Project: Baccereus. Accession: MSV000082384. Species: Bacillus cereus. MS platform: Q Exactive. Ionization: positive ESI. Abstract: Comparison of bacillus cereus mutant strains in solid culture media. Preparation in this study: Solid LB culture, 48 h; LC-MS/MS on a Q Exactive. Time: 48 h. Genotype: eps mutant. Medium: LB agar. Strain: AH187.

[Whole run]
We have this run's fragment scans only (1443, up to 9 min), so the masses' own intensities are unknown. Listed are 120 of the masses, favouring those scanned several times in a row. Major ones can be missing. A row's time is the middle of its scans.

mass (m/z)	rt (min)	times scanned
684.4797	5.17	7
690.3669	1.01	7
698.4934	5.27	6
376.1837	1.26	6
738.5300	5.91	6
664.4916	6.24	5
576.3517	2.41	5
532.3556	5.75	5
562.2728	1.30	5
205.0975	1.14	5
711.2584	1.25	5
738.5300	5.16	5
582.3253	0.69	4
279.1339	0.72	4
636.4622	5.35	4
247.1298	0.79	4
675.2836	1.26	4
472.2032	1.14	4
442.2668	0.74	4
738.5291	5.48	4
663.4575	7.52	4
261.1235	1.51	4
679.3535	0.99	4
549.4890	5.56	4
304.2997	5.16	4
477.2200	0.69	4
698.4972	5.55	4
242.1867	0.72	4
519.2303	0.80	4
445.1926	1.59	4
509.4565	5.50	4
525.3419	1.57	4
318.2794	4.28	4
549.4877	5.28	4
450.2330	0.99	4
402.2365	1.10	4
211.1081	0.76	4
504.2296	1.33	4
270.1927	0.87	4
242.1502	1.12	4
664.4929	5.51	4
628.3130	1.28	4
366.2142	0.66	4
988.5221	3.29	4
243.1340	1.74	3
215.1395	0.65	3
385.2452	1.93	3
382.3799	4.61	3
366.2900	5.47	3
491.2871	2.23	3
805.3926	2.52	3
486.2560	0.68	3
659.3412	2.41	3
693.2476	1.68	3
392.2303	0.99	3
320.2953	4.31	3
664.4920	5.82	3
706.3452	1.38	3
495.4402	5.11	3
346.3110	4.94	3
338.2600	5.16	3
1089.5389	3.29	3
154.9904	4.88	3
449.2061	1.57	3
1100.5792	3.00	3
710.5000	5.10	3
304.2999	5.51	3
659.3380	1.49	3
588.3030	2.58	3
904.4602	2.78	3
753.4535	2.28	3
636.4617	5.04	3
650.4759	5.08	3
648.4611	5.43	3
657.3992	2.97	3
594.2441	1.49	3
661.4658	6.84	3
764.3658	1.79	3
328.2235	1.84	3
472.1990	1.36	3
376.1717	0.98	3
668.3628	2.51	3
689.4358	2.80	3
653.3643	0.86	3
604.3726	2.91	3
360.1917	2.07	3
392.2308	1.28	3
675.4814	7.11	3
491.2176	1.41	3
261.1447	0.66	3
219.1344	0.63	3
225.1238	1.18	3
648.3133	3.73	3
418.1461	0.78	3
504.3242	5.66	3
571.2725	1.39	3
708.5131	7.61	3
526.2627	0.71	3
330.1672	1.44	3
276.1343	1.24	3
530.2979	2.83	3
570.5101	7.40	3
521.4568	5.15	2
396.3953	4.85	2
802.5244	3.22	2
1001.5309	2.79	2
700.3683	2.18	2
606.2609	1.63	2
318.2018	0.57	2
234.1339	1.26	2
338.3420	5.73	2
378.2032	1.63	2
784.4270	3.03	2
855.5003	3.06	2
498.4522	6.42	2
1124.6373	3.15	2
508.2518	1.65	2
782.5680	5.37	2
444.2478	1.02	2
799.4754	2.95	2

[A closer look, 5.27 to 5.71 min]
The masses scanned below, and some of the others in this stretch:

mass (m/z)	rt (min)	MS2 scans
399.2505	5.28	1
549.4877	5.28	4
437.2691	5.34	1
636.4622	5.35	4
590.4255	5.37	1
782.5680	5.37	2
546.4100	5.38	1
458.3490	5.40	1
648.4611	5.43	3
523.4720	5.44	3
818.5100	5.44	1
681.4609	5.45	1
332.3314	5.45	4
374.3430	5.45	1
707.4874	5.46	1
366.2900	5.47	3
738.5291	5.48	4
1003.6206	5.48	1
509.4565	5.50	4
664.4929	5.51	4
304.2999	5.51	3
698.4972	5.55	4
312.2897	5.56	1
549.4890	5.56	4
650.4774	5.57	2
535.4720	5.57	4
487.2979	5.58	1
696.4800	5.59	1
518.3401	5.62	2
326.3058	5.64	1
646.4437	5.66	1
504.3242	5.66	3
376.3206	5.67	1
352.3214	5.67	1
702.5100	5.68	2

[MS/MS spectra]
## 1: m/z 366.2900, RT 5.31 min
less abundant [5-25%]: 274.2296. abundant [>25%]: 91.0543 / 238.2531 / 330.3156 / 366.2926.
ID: Tentative composition C23H41ClN+. Confidence 0.79.
Fragment ions:
  366.2926 C23H41ClN+ precursor
  330.3156 C23H40N+ (HCl lost)
  274.2296 C16H33ClN+ (C7H8 lost)
  238.2531 C16H32N+ (C7H9Cl lost)
  91.0543 C7H7+

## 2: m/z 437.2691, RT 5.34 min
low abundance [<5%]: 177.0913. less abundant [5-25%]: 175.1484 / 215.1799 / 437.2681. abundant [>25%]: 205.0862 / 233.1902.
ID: The ion is C28H37O4+. Confidence 0.91.
Fragment ions:
  437.2681 C28H37O4+ precursor
  233.1902 C16H25O+
  215.1799 C16H23+
  205.0862 C12H13O3+
  177.0913 C11H13O2+
  175.1484 C13H19+

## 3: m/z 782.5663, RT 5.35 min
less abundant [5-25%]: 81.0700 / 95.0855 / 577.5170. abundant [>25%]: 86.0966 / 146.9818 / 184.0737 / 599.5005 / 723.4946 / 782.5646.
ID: Lipid PC 34:1 (C42H82NO8P, [M+Na]+); chains and positions are not fixed. Confidence 0.94.
Fragment ions:
  782.5646 C42H82NNaO8P+ precursor
  723.4946 C39H73NaO8P+ (C3H9N lost)
  599.5005 C37H68NaO4+ (C5H14NO4P lost)
  577.5170 C35H70NaO4+
  146.9818 C2H5NaO4P+
  95.0855 C7H11+
  86.0966 C5H12N+
  81.0700 C6H9+

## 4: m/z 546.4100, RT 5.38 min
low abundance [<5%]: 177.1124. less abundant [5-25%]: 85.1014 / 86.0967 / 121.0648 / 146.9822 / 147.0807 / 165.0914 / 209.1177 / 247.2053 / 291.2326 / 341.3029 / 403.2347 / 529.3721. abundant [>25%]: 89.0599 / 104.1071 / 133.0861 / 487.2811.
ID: Low-mass fragments fit 133.0861 C6H13O3+, 121.0648 C8H9O+, 104.1071 C5H14NO+, 89.0599 C4H9O2+, 86.0967 C5H12N+, 85.1014 C6H13+. Commonly read as 133.0861 (polyethylene glycol unit), 104.1071 (choline), 89.0599 (polyethylene glycol unit), though other structures fit. Formula: undetermined. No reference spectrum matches.

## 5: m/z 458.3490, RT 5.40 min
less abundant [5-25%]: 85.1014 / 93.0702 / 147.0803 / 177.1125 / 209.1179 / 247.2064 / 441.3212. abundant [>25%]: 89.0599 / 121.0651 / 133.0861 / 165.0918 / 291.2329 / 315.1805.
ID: C25H48NO6+; most likely C25H44O6 as [M+NH4]+. No structure assigned. Confidence 1.00.
Structure candidates for C25H44O6 [M+NH4]+, most likely first:
  CCCCCCC(C)(C)c1ccc(OCCOCCOCCOCCOCCO)cc1, p=0.28
  CCCCCCCCCc1ccc(OCCOCCOCCOCCOCCO)cc1, p=0.14
  something else, p=0.58
Fragment ions:
  441.3212 C25H45O6+ (NH3 lost)
  315.1805 C16H27O6+ (C9H21N lost)
  247.2064 C17H27O+
  209.1179 C12H17O3+
  165.0918 C10H13O2+
  147.0803 C10H11O+
  121.0651 C8H9O+
  93.0702 C7H9+
  85.1014 C6H13+

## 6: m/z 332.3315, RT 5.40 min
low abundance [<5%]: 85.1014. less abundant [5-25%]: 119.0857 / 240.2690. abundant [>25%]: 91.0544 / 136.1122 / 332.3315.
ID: The ion is C23H42N+. Confidence 1.00.
Fragment ions:
  332.3315 C23H42N+ precursor
  240.2690 C16H34N+ (C7H8 lost)
  136.1122 C9H14N+ (C14H28 lost)
  119.0857 C9H11+
  91.0544 C7H7+
  85.1014 C6H13+

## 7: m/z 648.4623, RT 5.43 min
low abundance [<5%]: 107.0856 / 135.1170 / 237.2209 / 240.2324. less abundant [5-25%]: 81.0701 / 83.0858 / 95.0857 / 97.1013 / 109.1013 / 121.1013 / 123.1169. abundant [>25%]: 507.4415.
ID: Lipid: PE 29:1 (C34H66NO8P, [M+H]+).
Fragment ions:
  507.4415 C32H59O4+ (C2H8NO4P lost)
  240.2324 C15H30NO+
  237.2209 C16H29O+
  135.1170 C10H15+
  123.1169 C9H15+
  121.1013 C9H13+
  109.1013 C8H13+
  107.0856 C8H11+
  97.1013 C7H13+
  95.0857 C7H11+
  83.0858 C6H11+
  81.0701 C6H9+

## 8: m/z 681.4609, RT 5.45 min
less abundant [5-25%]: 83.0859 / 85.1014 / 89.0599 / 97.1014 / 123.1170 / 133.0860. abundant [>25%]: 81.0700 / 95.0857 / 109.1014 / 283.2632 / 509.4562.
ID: Low-mass fragments fit 133.0860 C6H13O3+, 123.1170 C9H15+, 109.1014 C8H13+, 97.1014 C7H13+, 95.0857 C7H11+, 89.0599 C4H9O2+, 85.1014 C6H13+, 83.0859 C6H11+, 81.0700 C6H9+. Commonly read as 89.0599 (polyethylene glycol unit), though other structures fit. Ranked ion formulas (unconfirmed): C38H65O10+ 0.11. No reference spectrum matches.

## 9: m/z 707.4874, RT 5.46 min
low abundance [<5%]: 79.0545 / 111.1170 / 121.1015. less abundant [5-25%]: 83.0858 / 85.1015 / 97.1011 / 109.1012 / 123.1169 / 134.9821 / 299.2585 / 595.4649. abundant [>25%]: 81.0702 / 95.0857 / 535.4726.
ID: C37H72O10P+; most likely C37H71O10P as [M+H]+. No structure assigned. Confidence 0.98.
Fragment ions:
  535.4726 C34H63O4+ (C3H9O6P lost)
  299.2585 C18H35O3+
  123.1169 C9H15+
  121.1015 C9H13+
  111.1170 C8H15+
  109.1012 C8H13+
  97.1011 C7H13+
  95.0857 C7H11+
  85.1015 C6H13+
  83.0858 C6H11+
  81.0702 C6H9+
  79.0545 C6H7+

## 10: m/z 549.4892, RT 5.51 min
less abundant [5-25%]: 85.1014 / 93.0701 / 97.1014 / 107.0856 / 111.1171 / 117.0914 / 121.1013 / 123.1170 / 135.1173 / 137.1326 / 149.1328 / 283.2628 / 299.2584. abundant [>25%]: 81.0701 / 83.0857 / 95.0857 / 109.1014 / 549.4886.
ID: The ion is C35H65O4+. Confidence 1.00.
Fragment ions:
  549.4886 C35H65O4+ precursor
  299.2584 C18H35O3+
  283.2628 C18H35O2+
  149.1328 C11H17+
  137.1326 C10H17+
  135.1173 C10H15+
  123.1170 C9H15+
  121.1013 C9H13+
  117.0914 C6H13O2+
  111.1171 C8H15+
  109.1014 C8H13+
  107.0856 C8H11+
  97.1014 C7H13+
  95.0857 C7H11+
  93.0701 C7H9+
  85.1014 C6H13+
  83.0857 C6H11+
  81.0701 C6H9+

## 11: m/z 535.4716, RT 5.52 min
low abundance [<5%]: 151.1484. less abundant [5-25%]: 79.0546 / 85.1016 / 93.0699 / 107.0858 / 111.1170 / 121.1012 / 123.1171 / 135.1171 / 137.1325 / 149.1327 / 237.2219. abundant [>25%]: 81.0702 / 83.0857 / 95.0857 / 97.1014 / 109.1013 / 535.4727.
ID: Tentative composition C34H63O4+.
Fragment ions:
  535.4727 C34H63O4+ precursor
  237.2219 C16H29O+
  151.1484 C11H19+
  149.1327 C11H17+
  137.1325 C10H17+
  135.1171 C10H15+
  123.1171 C9H15+
  121.1012 C9H13+
  111.1170 C8H15+
  109.1013 C8H13+
  107.0858 C8H11+
  97.1014 C7H13+
  95.0857 C7H11+
  93.0699 C7H9+
  85.1016 C6H13+
  83.0857 C6H11+
  81.0702 C6H9+
  79.0546 C6H7+

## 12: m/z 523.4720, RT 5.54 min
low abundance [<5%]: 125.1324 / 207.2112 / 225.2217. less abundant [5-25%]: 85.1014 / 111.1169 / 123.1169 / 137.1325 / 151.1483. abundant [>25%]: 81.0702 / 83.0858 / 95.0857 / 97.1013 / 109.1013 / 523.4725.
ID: Tentative composition C33H63O4+. Confidence 0.66.
Fragment ions:
  523.4725 C33H63O4+ precursor
  225.2217 C15H29O+
  207.2112 C15H27+
  151.1483 C11H19+
  137.1325 C10H17+
  125.1324 C9H17+
  123.1169 C9H15+
  111.1169 C8H15+
  109.1013 C8H13+
  97.1013 C7H13+
  95.0857 C7H11+
  85.1014 C6H13+
  83.0858 C6H11+
  81.0702 C6H9+

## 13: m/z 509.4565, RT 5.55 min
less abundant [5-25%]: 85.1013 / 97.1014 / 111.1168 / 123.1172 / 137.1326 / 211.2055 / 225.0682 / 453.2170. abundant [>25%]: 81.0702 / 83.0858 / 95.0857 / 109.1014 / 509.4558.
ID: Tentative composition C32H61O4+. Possibly formed in the source. Confidence 0.81.
Fragment ions:
  509.4558 C32H61O4+ precursor
  211.2055 C14H27O+
  137.1326 C10H17+
  123.1172 C9H15+
  111.1168 C8H15+
  109.1014 C8H13+
  97.1014 C7H13+
  95.0857 C7H11+
  85.1013 C6H13+
  83.0858 C6H11+
  81.0702 C6H9+

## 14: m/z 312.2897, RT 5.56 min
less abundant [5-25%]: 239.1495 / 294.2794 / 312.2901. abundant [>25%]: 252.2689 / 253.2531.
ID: The ion is C19H38NO2+. Confidence 1.00.
Fragment ions:
  312.2901 C19H38NO2+ precursor
  294.2794 C19H36NO+ (H2O lost)
  253.2531 C17H33O+ (C2H5NO lost)
  252.2689 C17H34N+ (C2H4O2 lost)

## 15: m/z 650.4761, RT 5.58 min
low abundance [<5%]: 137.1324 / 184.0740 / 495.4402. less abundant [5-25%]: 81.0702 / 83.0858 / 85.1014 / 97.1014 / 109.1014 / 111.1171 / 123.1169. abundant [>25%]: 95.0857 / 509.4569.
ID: Lipid: PE 29:0 (C34H68NO8P, [M+H]+).
Fragment ions:
  509.4569 C32H61O4+ (C2H8NO4P lost)
  495.4402 C31H59O4+ (C3H10NO4P lost)
  137.1324 C10H17+
  123.1169 C9H15+
  111.1171 C8H15+
  109.1014 C8H13+
  97.1014 C7H13+
  95.0857 C7H11+
  85.1014 C6H13+
  83.0858 C6H11+
  81.0702 C6H9+

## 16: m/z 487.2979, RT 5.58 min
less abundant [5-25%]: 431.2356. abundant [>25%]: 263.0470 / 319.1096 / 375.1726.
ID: Tentatively CC(C)(C)c1cc2c(c(C(C)(C)C)c1)OP(=O)(O)Oc1c(cc(C(C)(C)C)cc1C(C)(C)C)C2 (C29H43O4P, [M+H]+). Confidence 0.54.
Structure candidates for C29H43O4P [M+H]+, most likely first:
  CC(C)(C)c1cc2c(c(C(C)(C)C)c1)OP(=O)(O)Oc1c(cc(C(C)(C)C)cc1C(C)(C)C)C2, p=0.54
  CC(C)(C)c1ccc2c(C(C)(C)C)c1Cc1c(C(C)(C)C)ccc(c1C(C)(C)C)OP(=O)(O)O2, p=0.04
  COP1(=O)Oc2c(cc(C(C)(C)C)cc2C(C)(C)C)-c2cc(C(C)(C)C)cc(C(C)(C)C)c2O1, p=0.04
  CC(C)(C)c1cc2c(c(C(C)(C)C)c1)Cc1c(cc(C(C)(C)C)cc1C(C)(C)C)OP(=O)(O)O2, p=0.04
  something else, p=0.34
Fragment ions:
  431.2356 C25H36O4P+ (C4H8 lost)
  375.1726 C21H28O4P+ (C8H16 lost)
  319.1096 C17H20O4P+ (C12H24 lost)
  263.0470 C13H12O4P+

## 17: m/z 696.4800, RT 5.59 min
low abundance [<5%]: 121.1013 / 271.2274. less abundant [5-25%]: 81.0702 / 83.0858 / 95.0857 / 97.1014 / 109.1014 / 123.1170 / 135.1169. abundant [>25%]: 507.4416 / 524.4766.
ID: phosphatidylglycerol (or its isomer BMP); PG 29:1; C35H67O10P; [M+NH4]+.
Fragment ions:
  507.4416 C32H59O4+
  271.2274 C16H31O3+
  135.1169 C10H15+
  123.1170 C9H15+
  121.1013 C9H13+
  109.1014 C8H13+
  97.1014 C7H13+
  95.0857 C7H11+
  83.0858 C6H11+
  81.0702 C6H9+

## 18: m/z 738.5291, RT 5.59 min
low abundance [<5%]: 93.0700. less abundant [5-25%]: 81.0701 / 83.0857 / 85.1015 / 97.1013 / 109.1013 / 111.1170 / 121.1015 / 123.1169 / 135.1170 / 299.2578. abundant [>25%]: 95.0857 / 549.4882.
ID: [M+NH4]+ of PG 32:1, C38H73O10P (rule-based lipid annotation).
Fragment ions:
  549.4882 C35H65O4+
  299.2578 C18H35O3+
  135.1170 C10H15+
  123.1169 C9H15+
  121.1015 C9H13+
  111.1170 C8H15+
  109.1013 C8H13+
  97.1013 C7H13+
  95.0857 C7H11+
  93.0700 C7H9+
  85.1015 C6H13+
  83.0857 C6H11+
  81.0701 C6H9+

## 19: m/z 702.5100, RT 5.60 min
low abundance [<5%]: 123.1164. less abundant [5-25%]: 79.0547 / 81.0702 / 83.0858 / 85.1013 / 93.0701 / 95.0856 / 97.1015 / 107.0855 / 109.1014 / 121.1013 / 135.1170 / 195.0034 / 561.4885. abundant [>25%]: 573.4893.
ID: The ion is C38H73NO8P+. Confidence 0.99.
Fragment ions:
  573.4893 C37H65O4+
  561.4885 C36H65O4+ (C2H8NO4P lost)
  135.1170 C10H15+
  123.1164 C9H15+
  121.1013 C9H13+
  109.1014 C8H13+
  107.0855 C8H11+
  97.1015 C7H13+
  95.0856 C7H11+
  93.0701 C7H9+
  85.1013 C6H13+
  83.0858 C6H11+
  81.0702 C6H9+
  79.0547 C6H7+

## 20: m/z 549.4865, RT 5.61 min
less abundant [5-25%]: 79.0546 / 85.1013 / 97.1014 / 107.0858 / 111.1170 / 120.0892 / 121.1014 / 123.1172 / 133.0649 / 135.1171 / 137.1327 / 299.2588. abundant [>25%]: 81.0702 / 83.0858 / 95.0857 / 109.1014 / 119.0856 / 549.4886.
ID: C35H65O4+; most likely C35H66O5 as [M+H-H2O]+. No structure assigned. Confidence 0.89.
Fragment ions:
  549.4886 C35H65O4+ precursor
  299.2588 C18H35O3+
  137.1327 C10H17+
  135.1171 C10H15+
  133.0649 C9H9O+
  123.1172 C9H15+
  121.1014 C9H13+
  119.0856 C9H11+
  111.1170 C8H15+
  109.1014 C8H13+
  107.0858 C8H11+
  97.1014 C7H13+
  95.0857 C7H11+
  85.1013 C6H13+
  83.0858 C6H11+
  81.0702 C6H9+
  79.0546 C6H7+

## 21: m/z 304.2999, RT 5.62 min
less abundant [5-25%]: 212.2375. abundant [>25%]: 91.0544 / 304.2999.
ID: C21H38N+; most likely C21H38N as [M]+. No structure assigned. Confidence 0.87.
Fragment ions:
  304.2999 C21H38N+ precursor
  212.2375 C14H30N+ (C7H8 lost)
  91.0544 C7H7+

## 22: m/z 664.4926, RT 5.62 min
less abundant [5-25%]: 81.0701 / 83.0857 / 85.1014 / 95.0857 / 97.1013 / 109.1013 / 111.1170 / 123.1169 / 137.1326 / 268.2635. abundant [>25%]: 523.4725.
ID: PE 30:0, C35H70NO8P, [M+H]+; phosphatidylethanolamine by its class-specific fragments.
Fragment ions:
  523.4725 C33H63O4+ (C2H8NO4P lost)
  268.2635 C17H34NO+
  137.1326 C10H17+
  123.1169 C9H15+
  111.1170 C8H15+
  109.1013 C8H13+
  97.1013 C7H13+
  95.0857 C7H11+
  85.1014 C6H13+
  83.0857 C6H11+
  81.0701 C6H9+

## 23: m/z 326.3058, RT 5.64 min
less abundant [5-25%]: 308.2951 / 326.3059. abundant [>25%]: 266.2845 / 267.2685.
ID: C20H40NO2+; most likely C20H39NO2 as [M+H]+. No structure assigned. Confidence 0.89.
Fragment ions:
  326.3059 C20H40NO2+ precursor
  308.2951 C20H38NO+ (H2O lost)
  267.2685 C18H35O+ (C2H5NO lost)
  266.2845 C18H36N+ (C2H4O2 lost)

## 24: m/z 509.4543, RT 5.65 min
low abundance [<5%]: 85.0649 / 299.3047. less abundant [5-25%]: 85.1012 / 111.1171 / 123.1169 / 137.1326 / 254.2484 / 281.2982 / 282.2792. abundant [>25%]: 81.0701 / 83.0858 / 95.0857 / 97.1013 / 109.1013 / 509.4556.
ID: Tentative composition C32H61O4+. Confidence 0.81.
Fragment ions:
  509.4556 C32H61O4+ precursor
  137.1326 C10H17+
  123.1169 C9H15+
  111.1171 C8H15+
  109.1013 C8H13+
  97.1013 C7H13+
  95.0857 C7H11+
  85.1012 C6H13+
  85.0649 C5H9O+
  83.0858 C6H11+
  81.0701 C6H9+

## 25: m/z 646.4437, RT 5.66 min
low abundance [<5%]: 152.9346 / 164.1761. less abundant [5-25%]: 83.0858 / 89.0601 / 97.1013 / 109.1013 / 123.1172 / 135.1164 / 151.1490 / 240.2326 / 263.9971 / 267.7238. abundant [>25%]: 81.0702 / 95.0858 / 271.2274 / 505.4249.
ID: [M+H]+ of PE 29:2, C34H64NO8P (rule-based lipid annotation).
Fragment ions:
  505.4249 C32H57O4+ (C2H8NO4P lost)
  271.2274 C16H31O3+
  240.2326 C15H30NO+
  151.1490 C11H19+
  135.1164 C10H15+
  123.1172 C9H15+
  109.1013 C8H13+
  97.1013 C7H13+
  95.0858 C7H11+
  83.0858 C6H11+
  81.0702 C6H9+

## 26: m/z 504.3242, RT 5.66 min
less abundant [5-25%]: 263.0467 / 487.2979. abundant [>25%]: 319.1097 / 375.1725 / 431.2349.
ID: Elutes with scan 16, and together they fit one molecule, C29H43O4P, as [M+H]+ there and [M+NH4]+ here. Tentatively CC(C)(C)c1cc2c(c(C(C)(C)C)c1)OP(=O)(O)Oc1c(cc(C(C)(C)C)cc1C(C)(C)C)C2 (C29H43O4P, [M+NH4]+). Confidence 0.63.
Structure candidates for C29H43O4P [M+NH4]+, most likely first:
  CC(C)(C)c1cc2c(c(C(C)(C)C)c1)OP(=O)(O)Oc1c(cc(C(C)(C)C)cc1C(C)(C)C)C2, p=0.63
  something else, p=0.37
Fragment ions:
  487.2979 C29H44O4P+ (NH3 lost)
  431.2349 C25H36O4P+ (C4H11N lost)
  375.1725 C21H28O4P+ (C8H19N lost)
  319.1097 C17H20O4P+ (C12H27N lost)
  263.0467 C13H12O4P+

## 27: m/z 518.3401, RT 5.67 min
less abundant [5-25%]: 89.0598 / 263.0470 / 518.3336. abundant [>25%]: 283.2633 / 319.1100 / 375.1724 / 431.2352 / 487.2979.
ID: Precursor loses CH5N to 487.2979. Low-mass fragments fit 89.0598 C4H9O2+. Ranked ion formulas (unconfirmed): C30H49NO4P+ 0.42. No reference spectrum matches.

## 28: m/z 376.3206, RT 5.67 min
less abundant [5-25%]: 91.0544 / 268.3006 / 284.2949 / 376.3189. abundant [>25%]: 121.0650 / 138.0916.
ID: [M+H]+ of C24H41NO2; probably N-[2-(4-hydroxyphenyl)ethyl]hexadecanamide, CCCCCCCCCCCCCCCC(=O)NCCc1ccc(O)cc1 or a near isomer. Confidence 0.82. Likely class: Phenols.
Structure candidates for C24H41NO2 [M+H]+, most likely first:
  N-[2-(4-hydroxyphenyl)ethyl]hexadecanamide, CCCCCCCCCCCCCCCC(=O)NCCc1ccc(O)cc1, p=0.47
  something else, p=0.53
Fragment ions:
  376.3189 C24H42NO2+ precursor
  284.2949 C18H38NO+ (C6H4O lost)
  268.3006 C18H38N+ (C6H4O2 lost)
  138.0916 C8H12NO+
  121.0650 C8H9O+
  91.0544 C7H7+

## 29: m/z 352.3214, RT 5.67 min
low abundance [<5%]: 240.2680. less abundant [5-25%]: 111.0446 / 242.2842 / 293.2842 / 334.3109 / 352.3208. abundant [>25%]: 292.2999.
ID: The ion is C22H42NO2+. Confidence 1.00.
Fragment ions:
  352.3208 C22H42NO2+ precursor
  334.3109 C22H40NO+ (H2O lost)
  293.2842 C20H37O+ (C2H5NO lost)
  292.2999 C20H38N+ (C2H4O2 lost)
  242.2842 C16H36N+ (C6H6O2 lost)
  240.2680 C16H34N+ (C6H8O2 lost)
  111.0446 C6H7O2+

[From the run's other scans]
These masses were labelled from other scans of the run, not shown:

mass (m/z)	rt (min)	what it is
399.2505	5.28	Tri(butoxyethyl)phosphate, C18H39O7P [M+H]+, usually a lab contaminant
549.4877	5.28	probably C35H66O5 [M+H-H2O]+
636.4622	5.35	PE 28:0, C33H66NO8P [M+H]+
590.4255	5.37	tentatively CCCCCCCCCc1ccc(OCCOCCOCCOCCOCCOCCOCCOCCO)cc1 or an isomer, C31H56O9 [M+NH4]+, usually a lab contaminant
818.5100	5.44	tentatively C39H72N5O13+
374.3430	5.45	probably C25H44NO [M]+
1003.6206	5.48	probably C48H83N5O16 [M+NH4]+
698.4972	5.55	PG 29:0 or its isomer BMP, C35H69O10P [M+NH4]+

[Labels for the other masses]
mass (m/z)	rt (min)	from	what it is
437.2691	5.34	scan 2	C28H37O4+
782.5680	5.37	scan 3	PC 34:1, C42H82NO8P [M+Na]+
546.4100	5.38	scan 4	not assigned
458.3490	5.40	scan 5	probably C25H44O6 [M+NH4]+
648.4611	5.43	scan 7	PE 29:1, C34H66NO8P [M+H]+
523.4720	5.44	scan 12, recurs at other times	tentatively C33H63O4+ (perhaps background, or a peak's tail)
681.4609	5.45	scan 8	not assigned
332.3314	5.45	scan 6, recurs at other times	C23H42N+ (perhaps background, or a peak's tail)
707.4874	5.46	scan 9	probably C37H71O10P [M+H]+
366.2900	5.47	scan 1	tentatively C23H41ClN+
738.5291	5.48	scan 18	PG 32:1 or its isomer BMP, C38H73O10P [M+NH4]+
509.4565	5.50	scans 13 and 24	tentatively C32H61O4+
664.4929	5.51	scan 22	PE 30:0, C35H70NO8P [M+H]+
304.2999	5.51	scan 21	probably C21H38N [M]+
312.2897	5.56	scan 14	C19H38NO2+
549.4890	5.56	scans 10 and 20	probably C35H66O5 [M+H-H2O]+
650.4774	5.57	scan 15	PE 29:0, C34H68NO8P [M+H]+
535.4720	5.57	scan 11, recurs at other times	tentatively C34H63O4+ (perhaps background, or a peak's tail)
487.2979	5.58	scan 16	tentatively CC(C)(C)c1cc2c(c(C(C)(C)C)c1)OP(=O)(O)Oc1c(cc(C(C)(C)C)cc1C(C)(C)C)C2, C29H43O4P [M+H]+, usually a lab contaminant
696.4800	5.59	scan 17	PG 29:1 or its isomer BMP, C35H67O10P [M+NH4]+
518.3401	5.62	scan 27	not assigned
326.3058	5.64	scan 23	probably C20H39NO2 [M+H]+
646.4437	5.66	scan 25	PE 29:2, C34H64NO8P [M+H]+
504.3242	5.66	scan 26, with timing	probably [M+NH4]+ of the molecule that gives 487.2979 (C29H43O4P), usually a lab contaminant
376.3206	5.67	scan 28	likely N-[2-(4-hydroxyphenyl)ethyl]hexadecanamide or an isomer, C24H41NO2 [M+H]+
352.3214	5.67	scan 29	C22H42NO2+
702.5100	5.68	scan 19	C38H73NO8P+

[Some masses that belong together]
- At 5.58 min, 2 masses probably come from one molecule, tentatively CC(C)(C)c1cc2c(c(C(C)(C)C)c1)OP(=O)(O)Oc1c(cc(C(C)(C)C)cc1C(C)(C)C)C2 (C29H43O4P), usually a lab contaminant: 487.2979 [M+H]+ and 504.3242 [M+NH4]+.